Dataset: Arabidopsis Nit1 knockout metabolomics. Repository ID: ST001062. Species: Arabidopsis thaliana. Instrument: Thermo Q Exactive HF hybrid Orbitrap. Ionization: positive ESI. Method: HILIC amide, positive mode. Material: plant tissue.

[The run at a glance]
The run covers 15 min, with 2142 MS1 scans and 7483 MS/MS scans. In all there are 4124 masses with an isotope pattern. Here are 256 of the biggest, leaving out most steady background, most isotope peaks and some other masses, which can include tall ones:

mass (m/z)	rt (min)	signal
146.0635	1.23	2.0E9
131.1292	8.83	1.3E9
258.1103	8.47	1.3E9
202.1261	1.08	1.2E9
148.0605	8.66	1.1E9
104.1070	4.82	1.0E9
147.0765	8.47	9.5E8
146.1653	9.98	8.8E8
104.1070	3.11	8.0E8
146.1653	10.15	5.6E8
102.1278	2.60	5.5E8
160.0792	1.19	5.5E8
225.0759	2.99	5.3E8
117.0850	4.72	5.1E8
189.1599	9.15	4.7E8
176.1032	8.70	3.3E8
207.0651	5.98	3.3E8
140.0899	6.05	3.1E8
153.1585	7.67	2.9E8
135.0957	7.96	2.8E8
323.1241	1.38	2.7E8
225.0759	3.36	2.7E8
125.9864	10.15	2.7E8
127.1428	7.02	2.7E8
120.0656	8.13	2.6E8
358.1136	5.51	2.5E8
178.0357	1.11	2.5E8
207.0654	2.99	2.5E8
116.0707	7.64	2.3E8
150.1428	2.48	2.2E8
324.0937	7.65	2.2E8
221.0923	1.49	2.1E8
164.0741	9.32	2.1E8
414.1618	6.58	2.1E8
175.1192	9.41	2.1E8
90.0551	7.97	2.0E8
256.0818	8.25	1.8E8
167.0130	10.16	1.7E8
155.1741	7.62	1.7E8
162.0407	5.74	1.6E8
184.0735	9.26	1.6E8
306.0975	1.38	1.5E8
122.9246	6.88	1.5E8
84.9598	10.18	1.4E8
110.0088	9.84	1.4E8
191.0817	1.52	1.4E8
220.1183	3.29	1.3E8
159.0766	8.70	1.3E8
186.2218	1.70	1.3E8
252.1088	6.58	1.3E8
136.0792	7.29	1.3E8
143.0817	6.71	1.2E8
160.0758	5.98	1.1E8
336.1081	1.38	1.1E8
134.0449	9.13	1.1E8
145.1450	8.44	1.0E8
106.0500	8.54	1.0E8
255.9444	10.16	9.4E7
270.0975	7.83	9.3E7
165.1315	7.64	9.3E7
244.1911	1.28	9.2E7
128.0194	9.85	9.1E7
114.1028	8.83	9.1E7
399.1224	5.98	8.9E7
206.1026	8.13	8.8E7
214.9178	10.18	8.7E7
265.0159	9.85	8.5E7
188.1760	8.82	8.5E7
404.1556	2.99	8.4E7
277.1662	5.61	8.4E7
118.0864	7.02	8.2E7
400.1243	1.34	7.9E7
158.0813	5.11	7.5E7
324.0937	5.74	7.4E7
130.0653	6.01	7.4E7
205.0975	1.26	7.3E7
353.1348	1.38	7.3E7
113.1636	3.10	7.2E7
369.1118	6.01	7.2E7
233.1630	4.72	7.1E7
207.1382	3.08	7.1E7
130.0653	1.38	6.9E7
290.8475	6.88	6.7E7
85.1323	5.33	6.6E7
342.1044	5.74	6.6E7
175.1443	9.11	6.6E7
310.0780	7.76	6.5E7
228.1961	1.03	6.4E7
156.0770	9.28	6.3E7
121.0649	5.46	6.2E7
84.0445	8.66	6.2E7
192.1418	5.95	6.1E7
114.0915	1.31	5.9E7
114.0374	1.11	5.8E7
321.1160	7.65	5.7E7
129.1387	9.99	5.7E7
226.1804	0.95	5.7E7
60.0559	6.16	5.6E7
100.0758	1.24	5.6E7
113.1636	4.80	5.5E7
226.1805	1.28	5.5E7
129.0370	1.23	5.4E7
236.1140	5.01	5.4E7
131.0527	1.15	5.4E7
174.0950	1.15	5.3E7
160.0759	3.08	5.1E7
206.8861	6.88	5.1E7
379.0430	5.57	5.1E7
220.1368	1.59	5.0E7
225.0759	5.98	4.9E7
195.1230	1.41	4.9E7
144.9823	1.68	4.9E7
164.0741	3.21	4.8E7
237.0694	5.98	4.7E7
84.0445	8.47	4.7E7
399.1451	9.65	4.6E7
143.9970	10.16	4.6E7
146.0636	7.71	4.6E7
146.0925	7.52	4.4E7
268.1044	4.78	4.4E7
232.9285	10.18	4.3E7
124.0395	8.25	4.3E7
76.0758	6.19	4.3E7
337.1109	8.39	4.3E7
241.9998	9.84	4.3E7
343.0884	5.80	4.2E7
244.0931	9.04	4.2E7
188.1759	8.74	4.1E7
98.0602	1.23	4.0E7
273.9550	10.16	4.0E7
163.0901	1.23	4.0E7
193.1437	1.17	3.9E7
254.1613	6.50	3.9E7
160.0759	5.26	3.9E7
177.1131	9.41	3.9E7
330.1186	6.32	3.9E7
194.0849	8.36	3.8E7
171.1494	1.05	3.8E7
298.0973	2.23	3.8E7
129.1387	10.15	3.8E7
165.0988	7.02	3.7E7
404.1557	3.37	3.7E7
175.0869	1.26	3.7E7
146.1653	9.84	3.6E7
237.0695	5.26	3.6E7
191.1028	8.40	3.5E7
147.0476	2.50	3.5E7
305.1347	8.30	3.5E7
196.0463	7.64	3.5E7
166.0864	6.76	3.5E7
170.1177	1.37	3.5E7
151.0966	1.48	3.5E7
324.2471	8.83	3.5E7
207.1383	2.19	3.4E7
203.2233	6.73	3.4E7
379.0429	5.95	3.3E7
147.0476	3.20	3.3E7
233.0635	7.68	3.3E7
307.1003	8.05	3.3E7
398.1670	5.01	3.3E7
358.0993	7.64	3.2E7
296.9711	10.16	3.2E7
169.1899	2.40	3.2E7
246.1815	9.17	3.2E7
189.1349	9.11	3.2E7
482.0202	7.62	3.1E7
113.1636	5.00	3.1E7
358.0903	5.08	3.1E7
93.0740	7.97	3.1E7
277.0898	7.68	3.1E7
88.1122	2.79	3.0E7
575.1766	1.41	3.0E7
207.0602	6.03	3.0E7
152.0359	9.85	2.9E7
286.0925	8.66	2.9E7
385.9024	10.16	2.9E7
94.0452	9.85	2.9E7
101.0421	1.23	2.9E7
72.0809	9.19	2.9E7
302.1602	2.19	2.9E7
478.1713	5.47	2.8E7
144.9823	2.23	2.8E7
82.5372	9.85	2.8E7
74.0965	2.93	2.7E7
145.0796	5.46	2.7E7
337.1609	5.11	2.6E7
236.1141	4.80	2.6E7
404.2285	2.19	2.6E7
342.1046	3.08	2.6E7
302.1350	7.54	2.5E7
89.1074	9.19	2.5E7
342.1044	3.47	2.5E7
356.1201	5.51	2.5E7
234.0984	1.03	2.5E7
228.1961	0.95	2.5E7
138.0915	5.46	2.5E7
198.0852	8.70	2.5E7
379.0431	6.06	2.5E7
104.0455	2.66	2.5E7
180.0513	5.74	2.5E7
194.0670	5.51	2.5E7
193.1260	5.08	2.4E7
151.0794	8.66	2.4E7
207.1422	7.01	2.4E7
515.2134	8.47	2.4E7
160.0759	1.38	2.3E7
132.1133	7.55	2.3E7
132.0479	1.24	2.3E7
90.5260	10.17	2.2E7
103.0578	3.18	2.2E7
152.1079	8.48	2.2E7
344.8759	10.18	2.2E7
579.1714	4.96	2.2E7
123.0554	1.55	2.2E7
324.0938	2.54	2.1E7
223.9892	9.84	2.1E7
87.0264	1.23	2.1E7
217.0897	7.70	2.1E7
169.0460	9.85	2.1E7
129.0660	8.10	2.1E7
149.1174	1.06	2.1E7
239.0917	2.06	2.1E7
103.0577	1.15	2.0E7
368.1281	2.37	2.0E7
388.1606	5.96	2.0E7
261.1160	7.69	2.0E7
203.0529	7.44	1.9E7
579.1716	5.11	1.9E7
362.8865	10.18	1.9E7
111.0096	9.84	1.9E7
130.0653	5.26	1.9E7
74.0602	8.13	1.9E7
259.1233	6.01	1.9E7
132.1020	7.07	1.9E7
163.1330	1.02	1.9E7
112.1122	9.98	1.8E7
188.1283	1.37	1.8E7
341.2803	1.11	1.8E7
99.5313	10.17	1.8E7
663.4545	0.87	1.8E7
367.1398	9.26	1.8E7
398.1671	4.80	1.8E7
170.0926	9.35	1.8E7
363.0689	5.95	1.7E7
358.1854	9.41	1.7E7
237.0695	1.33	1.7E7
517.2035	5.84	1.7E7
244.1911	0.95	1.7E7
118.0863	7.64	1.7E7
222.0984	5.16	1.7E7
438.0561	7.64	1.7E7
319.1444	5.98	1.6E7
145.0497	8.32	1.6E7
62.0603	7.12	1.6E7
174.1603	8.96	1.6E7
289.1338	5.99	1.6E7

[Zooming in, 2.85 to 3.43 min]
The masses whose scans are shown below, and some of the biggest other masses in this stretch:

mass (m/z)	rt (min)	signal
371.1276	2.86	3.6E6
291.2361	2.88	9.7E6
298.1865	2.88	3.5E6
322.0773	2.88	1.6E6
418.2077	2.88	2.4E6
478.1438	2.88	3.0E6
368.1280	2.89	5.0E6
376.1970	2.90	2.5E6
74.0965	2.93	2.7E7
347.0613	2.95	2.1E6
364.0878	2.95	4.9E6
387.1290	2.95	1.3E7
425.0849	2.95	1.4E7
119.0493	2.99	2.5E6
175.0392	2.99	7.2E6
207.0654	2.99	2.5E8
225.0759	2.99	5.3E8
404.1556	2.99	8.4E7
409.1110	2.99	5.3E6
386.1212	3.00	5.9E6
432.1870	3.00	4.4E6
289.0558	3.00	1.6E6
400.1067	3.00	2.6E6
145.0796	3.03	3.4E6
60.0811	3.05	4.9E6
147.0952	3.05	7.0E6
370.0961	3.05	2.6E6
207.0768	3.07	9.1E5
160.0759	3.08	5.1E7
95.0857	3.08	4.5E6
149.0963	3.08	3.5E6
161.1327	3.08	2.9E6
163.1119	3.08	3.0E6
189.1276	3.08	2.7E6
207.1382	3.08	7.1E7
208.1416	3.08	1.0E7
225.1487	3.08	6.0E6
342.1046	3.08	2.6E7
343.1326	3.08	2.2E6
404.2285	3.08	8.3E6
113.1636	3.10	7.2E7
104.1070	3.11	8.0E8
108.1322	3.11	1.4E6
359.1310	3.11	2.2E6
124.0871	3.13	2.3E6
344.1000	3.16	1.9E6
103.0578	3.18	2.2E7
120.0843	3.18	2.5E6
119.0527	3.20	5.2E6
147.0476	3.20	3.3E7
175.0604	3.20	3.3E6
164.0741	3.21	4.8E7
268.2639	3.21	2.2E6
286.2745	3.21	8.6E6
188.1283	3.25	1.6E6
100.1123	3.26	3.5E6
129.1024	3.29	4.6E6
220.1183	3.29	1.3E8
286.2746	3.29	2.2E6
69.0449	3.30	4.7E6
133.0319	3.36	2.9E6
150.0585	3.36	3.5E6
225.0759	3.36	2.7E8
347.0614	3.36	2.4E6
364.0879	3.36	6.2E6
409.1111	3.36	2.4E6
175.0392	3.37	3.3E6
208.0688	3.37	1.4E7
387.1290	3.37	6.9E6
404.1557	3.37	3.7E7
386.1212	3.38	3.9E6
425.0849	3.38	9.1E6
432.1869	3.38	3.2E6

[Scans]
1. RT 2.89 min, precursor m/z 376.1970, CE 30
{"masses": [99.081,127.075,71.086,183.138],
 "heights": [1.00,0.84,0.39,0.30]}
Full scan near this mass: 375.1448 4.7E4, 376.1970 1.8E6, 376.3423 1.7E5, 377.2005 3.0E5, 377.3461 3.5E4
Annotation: Likely formula C17H26O8 ([M+NH4]+, ion C17H30NO8+).

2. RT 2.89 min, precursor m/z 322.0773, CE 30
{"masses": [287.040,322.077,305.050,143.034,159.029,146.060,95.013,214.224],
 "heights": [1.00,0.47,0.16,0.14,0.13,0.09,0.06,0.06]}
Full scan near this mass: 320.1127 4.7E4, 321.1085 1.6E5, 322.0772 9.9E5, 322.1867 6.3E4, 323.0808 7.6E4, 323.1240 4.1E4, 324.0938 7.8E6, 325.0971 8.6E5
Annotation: Ion formula C11H16NO10+; adduct and structure open.

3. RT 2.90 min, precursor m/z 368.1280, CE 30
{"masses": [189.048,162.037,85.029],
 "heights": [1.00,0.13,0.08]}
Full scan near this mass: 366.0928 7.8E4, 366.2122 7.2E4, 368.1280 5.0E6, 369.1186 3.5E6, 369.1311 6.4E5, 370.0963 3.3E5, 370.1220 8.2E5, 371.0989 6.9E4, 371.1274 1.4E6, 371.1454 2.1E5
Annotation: Likely formula C16H18N2O5S ([M+NH4]+, ion C16H22N3O5S+).

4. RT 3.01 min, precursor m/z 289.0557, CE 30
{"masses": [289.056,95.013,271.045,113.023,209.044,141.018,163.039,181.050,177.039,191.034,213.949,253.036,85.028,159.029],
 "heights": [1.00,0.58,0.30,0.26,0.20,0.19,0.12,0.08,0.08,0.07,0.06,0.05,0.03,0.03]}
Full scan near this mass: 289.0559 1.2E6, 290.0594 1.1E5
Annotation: Ion formula C11H13O9+; adduct and structure open.

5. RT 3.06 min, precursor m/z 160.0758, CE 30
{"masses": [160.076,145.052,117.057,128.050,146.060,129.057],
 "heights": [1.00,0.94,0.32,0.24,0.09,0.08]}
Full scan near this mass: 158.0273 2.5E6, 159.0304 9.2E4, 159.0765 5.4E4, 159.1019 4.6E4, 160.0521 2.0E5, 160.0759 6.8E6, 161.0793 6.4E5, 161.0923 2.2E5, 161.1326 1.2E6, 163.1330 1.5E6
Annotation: Ion formula C10H10NO+; adduct and structure open.

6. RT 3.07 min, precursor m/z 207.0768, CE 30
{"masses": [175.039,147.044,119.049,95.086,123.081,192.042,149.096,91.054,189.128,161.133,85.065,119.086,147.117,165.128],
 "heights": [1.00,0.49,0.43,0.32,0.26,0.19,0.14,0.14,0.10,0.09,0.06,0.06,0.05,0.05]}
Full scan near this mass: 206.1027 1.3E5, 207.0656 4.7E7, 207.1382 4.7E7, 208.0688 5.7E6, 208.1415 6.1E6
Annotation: Tentative composition C10H11N2O3+. This spectrum alone may not be enough to confirm it. The spectrum may be mixed.

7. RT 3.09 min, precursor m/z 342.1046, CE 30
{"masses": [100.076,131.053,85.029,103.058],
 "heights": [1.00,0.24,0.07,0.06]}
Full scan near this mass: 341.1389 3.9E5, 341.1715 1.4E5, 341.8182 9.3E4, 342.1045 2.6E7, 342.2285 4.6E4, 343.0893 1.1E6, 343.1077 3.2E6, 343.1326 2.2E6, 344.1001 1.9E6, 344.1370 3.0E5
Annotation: Likely formula C12H23NO6S2 ([M+H]+, ion C12H24NO6S2+).
Structure candidates for C12H23NO6S2 [M+H]+, most likely first: 0.26 4-(methylthio)butyldesulfoglucosinolate, CSCCCCC(=NO)SC1OC(CO)C(O)C(O)C1O | 0.74 other

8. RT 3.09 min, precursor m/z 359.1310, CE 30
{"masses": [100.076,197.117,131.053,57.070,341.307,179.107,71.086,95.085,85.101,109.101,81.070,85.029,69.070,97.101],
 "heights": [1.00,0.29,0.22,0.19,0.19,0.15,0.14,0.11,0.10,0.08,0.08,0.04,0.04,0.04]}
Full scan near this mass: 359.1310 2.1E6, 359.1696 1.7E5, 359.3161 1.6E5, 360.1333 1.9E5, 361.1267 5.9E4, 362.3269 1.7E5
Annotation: Appears at about the same time as scan 7, and together they fit one molecule, C12H23NO6S2, as [M+H]+ there and [M+NH4]+ here. The ion is then C12H27N2O6S2+.

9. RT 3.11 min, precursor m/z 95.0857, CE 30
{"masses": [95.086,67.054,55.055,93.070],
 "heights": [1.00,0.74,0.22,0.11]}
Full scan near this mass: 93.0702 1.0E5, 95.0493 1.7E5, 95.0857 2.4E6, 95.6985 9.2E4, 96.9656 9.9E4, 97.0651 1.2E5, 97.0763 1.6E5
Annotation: Ion formula C7H11+; adduct and structure open. May be an in-source fragment.

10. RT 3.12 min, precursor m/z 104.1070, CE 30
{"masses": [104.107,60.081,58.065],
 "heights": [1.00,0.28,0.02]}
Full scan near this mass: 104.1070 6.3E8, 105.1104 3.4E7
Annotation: Choline, C[N+](C)(C)CCO; C5H14NO, [M]+. No standard was run.
Structure candidates for C5H14NO [M]+, most likely first: 0.93 Choline, C[N+](C)(C)CCO | 0.07 other

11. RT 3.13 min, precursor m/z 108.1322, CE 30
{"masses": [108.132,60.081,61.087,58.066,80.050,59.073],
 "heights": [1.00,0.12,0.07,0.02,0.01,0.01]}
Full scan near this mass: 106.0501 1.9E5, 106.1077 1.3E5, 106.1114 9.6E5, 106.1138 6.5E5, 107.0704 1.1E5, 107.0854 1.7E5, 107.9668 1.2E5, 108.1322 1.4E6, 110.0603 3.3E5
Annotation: Unknown.

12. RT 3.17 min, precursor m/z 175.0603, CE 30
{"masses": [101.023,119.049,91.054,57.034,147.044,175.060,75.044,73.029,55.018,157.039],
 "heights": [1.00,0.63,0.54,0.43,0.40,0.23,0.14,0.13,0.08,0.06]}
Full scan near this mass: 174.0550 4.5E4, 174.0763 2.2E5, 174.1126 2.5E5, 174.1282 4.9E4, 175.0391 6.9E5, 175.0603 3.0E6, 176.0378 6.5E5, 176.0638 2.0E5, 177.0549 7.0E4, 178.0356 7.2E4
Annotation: Ion formula C7H11O5+; adduct and structure open.

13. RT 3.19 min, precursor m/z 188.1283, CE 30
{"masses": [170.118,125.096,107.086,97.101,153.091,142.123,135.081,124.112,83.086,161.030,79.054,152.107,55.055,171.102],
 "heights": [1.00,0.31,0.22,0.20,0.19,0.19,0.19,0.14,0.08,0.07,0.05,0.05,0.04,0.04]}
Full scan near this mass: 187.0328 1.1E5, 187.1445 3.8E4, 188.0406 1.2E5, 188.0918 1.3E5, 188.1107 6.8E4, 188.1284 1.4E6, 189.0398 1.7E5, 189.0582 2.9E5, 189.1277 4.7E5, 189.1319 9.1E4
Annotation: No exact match. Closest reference: Azelaic acid, O=C(O)CCCCCCCC(=O)O ([M+H]+ 189.1121), shifted by -0.9840 (+HN -O). That gives C9H17NO3 ([M+H]+). Treat the relationship as a lead only.

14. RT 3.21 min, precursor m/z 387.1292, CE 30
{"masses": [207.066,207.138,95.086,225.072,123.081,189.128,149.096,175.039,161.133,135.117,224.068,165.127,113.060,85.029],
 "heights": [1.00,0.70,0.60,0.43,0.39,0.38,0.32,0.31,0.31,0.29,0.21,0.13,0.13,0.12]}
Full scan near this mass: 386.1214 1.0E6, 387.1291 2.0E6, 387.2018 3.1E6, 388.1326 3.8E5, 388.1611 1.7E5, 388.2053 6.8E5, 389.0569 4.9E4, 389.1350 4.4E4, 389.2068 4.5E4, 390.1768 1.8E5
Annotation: Mass differences fit C6H12O6 to 207.066. [M+H]+ of C17H22O10; a weak lead is Sinapoylhexoside, COc1cc(C=CC(=O)OC2OC(CO)C(O)C(O)C2O)cc(OC)c1O or something close to it. The spectrum may be mixed.

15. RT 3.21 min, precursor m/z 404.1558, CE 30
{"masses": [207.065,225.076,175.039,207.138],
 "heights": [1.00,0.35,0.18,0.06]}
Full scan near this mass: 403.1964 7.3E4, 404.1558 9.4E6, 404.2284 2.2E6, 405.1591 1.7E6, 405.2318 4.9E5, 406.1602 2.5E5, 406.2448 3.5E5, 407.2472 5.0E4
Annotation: [M+NH4]+ of C17H22O10; a weak lead is Sinapic acid O-glucoside, COc1cc(C=CC(=O)O)cc(OC)c1OC1OC(CO)C(O)C(O)C1O or something close to it. Class: Organooxygen compounds.
Structure candidates for C17H22O10 [M+NH4]+, most likely first: 0.38 Sinapic acid O-glucoside, COc1cc(C=CC(=O)O)cc(OC)c1OC1OC(CO)C(O)C(O)C1O | 0.38 Sinapoylhexoside, COc1cc(C=CC(=O)OC2OC(CO)C(O)C(O)C2O)cc(OC)c1O | 0.24 other

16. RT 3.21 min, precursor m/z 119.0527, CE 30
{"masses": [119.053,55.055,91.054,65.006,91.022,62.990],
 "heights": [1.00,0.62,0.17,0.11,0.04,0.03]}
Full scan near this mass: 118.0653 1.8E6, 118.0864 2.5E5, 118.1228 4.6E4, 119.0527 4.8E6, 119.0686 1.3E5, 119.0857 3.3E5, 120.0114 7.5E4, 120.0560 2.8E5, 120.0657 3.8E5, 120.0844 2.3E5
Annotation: Likely formula C5H10OS ([M+H]+, ion C5H11OS+).

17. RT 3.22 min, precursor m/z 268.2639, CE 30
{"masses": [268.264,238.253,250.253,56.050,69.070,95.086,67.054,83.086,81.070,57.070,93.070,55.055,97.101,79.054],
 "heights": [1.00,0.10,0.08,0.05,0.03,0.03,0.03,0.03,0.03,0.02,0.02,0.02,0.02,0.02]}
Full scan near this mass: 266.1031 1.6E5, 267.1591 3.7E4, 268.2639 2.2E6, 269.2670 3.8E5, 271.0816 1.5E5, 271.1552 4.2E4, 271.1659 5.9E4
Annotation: Ion formula C17H34NO+; adduct and structure open.

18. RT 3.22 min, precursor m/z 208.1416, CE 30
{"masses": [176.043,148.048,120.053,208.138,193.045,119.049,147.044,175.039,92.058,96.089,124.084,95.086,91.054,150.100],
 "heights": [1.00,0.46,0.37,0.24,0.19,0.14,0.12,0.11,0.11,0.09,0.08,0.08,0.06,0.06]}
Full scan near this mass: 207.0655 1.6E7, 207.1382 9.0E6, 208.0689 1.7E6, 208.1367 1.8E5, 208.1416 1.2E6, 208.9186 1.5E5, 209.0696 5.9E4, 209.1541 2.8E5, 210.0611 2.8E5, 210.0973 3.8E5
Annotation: Ion formula C13H19O2+; adduct and structure open. The selected precursor is its M+1 isotope peak. The spectrum may be mixed.

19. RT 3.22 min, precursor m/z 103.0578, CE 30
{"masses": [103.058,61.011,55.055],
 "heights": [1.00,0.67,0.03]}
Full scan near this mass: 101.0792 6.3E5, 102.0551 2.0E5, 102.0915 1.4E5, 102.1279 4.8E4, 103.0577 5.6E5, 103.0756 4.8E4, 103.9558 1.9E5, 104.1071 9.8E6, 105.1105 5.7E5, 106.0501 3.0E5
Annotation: Mass differences fit C3H6 to 61.011. Likely formula C5H10S ([M+H]+, ion C5H11S+).
Structure candidates for C5H10S [M+H]+, most likely first: 0.28 Prenylthiol, CC(C)=CCS | 0.04 CC#SCCC | 0.03 pent-2-ene-3-thiol, CC=C(S)CC | 0.65 other

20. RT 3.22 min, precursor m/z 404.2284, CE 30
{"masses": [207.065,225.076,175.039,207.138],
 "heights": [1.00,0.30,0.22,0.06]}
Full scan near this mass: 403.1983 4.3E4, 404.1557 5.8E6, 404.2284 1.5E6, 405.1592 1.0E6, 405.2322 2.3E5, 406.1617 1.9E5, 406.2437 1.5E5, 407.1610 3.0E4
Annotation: Likely formula C19H30O8 ([M+NH4]+, ion C19H34NO8+). A better scan would help confirm this. The spectrum may be mixed.

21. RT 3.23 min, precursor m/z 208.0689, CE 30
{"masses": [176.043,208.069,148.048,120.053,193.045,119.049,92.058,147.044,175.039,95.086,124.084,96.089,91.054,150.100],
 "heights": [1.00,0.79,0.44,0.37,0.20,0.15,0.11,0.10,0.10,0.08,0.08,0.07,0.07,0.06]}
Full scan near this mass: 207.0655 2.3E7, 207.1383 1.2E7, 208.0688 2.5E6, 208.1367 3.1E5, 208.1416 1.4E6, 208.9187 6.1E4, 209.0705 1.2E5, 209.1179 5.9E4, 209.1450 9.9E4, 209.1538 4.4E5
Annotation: Mass differences fit CH4O to 176.043, C2H4O2 to 148.048. Ion formula C11H11O4+; adduct and structure open. The selected precursor is its M+1 isotope peak.

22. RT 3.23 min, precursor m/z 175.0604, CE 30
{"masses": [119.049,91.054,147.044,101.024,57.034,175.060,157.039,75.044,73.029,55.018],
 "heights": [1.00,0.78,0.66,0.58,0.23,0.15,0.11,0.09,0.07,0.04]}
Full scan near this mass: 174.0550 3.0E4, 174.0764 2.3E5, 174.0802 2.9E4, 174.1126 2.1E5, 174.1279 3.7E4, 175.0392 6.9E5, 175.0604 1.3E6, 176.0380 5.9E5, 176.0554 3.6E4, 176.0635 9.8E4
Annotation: Ion formula C7H11O5+; adduct and structure open.

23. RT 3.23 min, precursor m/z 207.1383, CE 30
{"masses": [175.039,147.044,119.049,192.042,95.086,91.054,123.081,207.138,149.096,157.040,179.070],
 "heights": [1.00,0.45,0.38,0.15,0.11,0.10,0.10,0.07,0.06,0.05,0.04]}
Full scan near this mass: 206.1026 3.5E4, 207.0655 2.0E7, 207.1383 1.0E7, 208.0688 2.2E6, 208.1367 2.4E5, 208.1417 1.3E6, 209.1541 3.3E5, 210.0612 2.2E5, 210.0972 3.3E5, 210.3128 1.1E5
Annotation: Tentative composition C13H19O2+. May be an in-source fragment. Much of the strong signal is not assigned to this ion. The spectrum may be mixed.

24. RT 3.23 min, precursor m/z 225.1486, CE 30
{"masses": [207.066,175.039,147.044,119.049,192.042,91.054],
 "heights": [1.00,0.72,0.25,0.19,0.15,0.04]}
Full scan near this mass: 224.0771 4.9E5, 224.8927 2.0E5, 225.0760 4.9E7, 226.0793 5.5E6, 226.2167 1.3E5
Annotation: Ion formula C13H21O3+; adduct and structure open. A better scan would help confirm this. Much of the strong signal is not assigned to this ion. The spectrum may be mixed.

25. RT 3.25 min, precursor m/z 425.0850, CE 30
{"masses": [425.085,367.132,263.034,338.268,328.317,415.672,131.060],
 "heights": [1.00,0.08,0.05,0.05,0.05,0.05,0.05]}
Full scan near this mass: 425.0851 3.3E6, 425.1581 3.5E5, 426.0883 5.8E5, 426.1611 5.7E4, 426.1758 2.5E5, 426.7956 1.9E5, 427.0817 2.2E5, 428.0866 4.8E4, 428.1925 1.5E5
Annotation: Appears at about the same time as scan 14, and the two masses fit one molecule, C17H22O10, as [M+H]+ there and [M+K]+ here. So this ion is probably C17H22KO10+.

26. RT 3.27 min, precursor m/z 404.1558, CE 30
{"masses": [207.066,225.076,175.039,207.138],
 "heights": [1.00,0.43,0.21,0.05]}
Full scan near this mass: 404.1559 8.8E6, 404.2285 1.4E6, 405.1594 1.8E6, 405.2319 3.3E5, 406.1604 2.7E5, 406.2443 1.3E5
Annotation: [M+NH4]+ of C17H22O10; a weak lead is Sinapic acid O-glucoside, COc1cc(C=CC(=O)O)cc(OC)c1OC1OC(CO)C(O)C(O)C1O or something close to it.
Structure candidates for C17H22O10 [M+NH4]+, most likely first: 0.38 Sinapic acid O-glucoside, COc1cc(C=CC(=O)O)cc(OC)c1OC1OC(CO)C(O)C(O)C1O | 0.38 Sinapoylhexoside, COc1cc(C=CC(=O)OC2OC(CO)C(O)C(O)C2O)cc(OC)c1O | 0.24 other

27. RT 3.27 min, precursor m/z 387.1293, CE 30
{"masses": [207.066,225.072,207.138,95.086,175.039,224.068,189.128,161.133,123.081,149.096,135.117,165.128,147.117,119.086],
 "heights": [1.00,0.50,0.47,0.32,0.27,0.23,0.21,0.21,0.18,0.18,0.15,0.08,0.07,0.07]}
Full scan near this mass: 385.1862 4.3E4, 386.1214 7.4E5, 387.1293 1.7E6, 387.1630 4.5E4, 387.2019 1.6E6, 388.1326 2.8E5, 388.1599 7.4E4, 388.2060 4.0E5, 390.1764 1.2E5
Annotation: Mass differences fit C6H12O6 to 207.066. [M+H]+ of C17H22O10; a weak lead is Sinapoylhexoside, COc1cc(C=CC(=O)OC2OC(CO)C(O)C(O)C2O)cc(OC)c1O or something close to it.
Structure candidates for C17H22O10 [M+H]+, most likely first: 0.24 Sinapoylhexoside, COc1cc(C=CC(=O)OC2OC(CO)C(O)C(O)C2O)cc(OC)c1O | 0.05 Sinapic acid O-glucoside, COc1cc(C=CC(=O)O)cc(OC)c1OC1OC(CO)C(O)C(O)C1O | 0.71 other

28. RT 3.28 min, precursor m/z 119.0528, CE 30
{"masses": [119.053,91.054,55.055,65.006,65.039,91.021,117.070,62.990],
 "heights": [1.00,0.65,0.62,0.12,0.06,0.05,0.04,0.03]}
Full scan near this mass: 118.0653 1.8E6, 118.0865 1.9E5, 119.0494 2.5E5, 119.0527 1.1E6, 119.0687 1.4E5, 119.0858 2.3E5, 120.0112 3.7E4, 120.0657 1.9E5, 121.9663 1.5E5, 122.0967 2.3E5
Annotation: Likely formula C5H10OS ([M+H]+, ion C5H11OS+).

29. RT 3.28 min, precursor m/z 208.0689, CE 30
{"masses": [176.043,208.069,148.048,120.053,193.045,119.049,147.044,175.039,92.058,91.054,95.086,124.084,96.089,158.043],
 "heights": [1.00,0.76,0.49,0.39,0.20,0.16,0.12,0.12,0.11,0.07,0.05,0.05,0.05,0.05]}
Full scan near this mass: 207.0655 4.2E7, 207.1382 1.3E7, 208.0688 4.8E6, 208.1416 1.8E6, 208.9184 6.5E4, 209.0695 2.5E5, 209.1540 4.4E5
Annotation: Mass differences fit CH4O to 176.043, C2H4O2 to 148.048. Ion formula C11H11O4+; adduct and structure open. The selected precursor is its M+1 isotope peak.

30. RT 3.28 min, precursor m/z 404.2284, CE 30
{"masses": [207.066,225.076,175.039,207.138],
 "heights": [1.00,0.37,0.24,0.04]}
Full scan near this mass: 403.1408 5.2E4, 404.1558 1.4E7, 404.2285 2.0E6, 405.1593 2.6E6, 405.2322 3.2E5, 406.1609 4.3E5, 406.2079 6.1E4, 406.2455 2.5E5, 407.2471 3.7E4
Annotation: Likely formula C19H30O8 ([M+NH4]+, ion C19H34NO8+). A better scan would help confirm this. The spectrum may be mixed.

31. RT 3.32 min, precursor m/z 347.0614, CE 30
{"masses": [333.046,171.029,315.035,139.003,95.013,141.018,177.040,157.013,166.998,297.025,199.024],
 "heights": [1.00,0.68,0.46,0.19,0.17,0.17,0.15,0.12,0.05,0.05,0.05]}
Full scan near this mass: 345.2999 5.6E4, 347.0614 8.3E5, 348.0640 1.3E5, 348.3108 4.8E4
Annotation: Ion formula C13H15O11+; adduct and structure open.

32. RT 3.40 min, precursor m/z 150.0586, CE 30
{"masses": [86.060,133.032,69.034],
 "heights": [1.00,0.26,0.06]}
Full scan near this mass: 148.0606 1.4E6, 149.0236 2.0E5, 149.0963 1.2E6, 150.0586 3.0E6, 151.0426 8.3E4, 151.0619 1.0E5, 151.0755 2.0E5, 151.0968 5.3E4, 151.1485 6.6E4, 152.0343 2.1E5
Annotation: Likely formula C5H11NO2S ([M+H]+, ion C5H12NO2S+).
Structure candidates for C5H11NO2S [M+H]+, most likely first: 0.11 4-methylsulfinylbutanamide, CS(=O)CCCC(N)=O | 0.89 other

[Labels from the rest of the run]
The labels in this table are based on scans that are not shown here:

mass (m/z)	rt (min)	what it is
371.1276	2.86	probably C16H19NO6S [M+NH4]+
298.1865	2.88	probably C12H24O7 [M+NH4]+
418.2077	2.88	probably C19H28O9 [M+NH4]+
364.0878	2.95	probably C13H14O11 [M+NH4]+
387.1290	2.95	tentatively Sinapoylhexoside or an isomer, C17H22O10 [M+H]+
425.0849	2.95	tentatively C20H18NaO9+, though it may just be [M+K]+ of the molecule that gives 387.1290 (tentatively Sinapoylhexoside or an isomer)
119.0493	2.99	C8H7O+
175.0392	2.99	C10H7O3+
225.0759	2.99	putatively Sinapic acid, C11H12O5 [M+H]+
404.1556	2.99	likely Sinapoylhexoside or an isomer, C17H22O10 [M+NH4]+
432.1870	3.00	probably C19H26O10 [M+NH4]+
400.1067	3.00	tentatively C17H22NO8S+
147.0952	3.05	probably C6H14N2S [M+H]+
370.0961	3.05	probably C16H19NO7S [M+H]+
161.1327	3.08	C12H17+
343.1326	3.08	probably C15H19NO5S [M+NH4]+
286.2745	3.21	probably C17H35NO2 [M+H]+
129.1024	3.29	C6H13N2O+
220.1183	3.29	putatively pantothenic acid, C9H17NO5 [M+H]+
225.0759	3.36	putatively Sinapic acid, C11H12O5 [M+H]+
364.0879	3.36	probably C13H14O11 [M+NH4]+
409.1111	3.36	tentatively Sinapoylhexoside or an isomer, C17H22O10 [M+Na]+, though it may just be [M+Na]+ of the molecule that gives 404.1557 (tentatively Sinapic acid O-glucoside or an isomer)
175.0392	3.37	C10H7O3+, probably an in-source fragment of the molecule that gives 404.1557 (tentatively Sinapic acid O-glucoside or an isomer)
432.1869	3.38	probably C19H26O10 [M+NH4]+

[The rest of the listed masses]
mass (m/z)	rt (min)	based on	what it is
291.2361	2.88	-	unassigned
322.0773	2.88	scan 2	C11H16NO10+
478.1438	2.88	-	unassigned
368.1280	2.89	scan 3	probably C16H18N2O5S [M+NH4]+
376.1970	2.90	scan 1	probably C17H26O8 [M+NH4]+
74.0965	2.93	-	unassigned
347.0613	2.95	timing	probably [M+H]+ of the molecule that gives 364.0878 (C13H14O11)
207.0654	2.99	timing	probably [M+H-H2O]+ of the molecule that gives 225.0759 (putatively Sinapic acid)
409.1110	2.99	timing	probably [M+Na]+ of the molecule that gives 404.1556 (likely Sinapoylhexoside or an isomer)
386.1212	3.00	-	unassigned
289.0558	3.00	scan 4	C11H13O9+
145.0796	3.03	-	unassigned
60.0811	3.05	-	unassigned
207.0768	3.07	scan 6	tentatively C10H11N2O3+ (the spectrum may be mixed)
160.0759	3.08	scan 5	C10H10NO+
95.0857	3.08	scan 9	C7H11+
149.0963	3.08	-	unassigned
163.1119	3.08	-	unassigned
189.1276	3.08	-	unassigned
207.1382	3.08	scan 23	tentatively C13H19O2+ (the spectrum may be mixed)
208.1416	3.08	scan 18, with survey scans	probably an isotope peak of 207.1382
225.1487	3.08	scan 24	probably C13H21O3+ (the spectrum may be mixed)
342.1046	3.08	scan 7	probably C12H23NO6S2 [M+H]+
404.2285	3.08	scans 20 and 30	probably C19H30O8 [M+NH4]+ (the spectrum may be mixed)
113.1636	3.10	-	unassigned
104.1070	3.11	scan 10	Choline, C5H14NO [M]+
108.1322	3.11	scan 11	unassigned
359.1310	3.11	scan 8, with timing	probably [M+NH4]+ of the molecule that gives 342.1046 (C12H23NO6S2)
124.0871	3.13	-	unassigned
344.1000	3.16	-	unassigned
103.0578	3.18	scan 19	probably C5H10S [M+H]+
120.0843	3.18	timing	probably [M+NH4]+ of the molecule that gives 103.0578 (C5H10S)
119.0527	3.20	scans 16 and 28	probably C5H10OS [M+H]+
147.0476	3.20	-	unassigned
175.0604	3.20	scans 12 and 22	C7H11O5+
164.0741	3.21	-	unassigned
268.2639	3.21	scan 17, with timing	probably [M+H-H2O]+ of the molecule that gives 286.2745 (C17H35NO2)
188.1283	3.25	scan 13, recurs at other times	probably C9H17NO3 [M+H]+ (perhaps background, or a peak's tail)
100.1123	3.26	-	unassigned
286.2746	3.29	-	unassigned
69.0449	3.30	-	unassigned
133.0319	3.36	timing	probably [M+H-NH3]+ of the molecule that gives 150.0585 (C5H11NO2S)
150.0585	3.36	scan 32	probably C5H11NO2S [M+H]+
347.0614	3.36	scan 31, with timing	probably [M+H]+ of the molecule that gives 364.0879 (C13H14O11)
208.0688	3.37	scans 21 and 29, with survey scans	probably an isotope peak of 207.0655
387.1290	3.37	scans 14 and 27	tentatively Sinapoylhexoside or an isomer, C17H22O10 [M+H]+ (the spectrum may be mixed)
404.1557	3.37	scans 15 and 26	tentatively Sinapic acid O-glucoside or an isomer, C17H22O10 [M+NH4]+
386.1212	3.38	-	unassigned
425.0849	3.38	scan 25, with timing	probably [M+K]+ of the molecule that gives 404.1557 (tentatively Sinapic acid O-glucoside or an isomer)

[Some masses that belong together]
- At 2.95 min, 2 masses probably come from one molecule, C13H14O11: 364.0878 [M+NH4]+ and 347.0613 [M+H]+.
- At 2.99 min, 2 masses probably come from one molecule, putatively Sinapic acid (C11H12O5): 225.0759 [M+H]+ and 207.0654 [M+H-H2O]+.
- At 2.99 min, 2 masses probably come from one molecule, likely Sinapoylhexoside or an isomer (C17H22O10): 404.1556 [M+NH4]+ and 409.1110 [M+Na]+.
- At 3.08 min, 2 masses probably come from one molecule, C12H23NO6S2: 342.1046 [M+H]+ and 359.1310 [M+NH4]+.
- At 3.18 min, 2 masses probably come from one molecule, C5H10S: 103.0578 [M+H]+ and 120.0843 [M+NH4]+.
- At 3.21 min, 2 masses probably come from one molecule, C17H35NO2: 286.2745 [M+H]+ and 268.2639 [M+H-H2O]+.
- At 3.36 min, 2 masses probably come from one molecule, C5H11NO2S: 150.0585 [M+H]+ and 133.0319 [M+H-NH3]+.
- At 3.36 min, 2 masses probably come from one molecule, C13H14O11: 364.0879 [M+NH4]+ and 347.0614 [M+H]+.
- At 3.37 min, 3 masses probably come from one molecule, tentatively Sinapic acid O-glucoside or an isomer (C17H22O10): 404.1557 [M+NH4]+, 425.0849 [M+K]+ and 175.0392 fragment.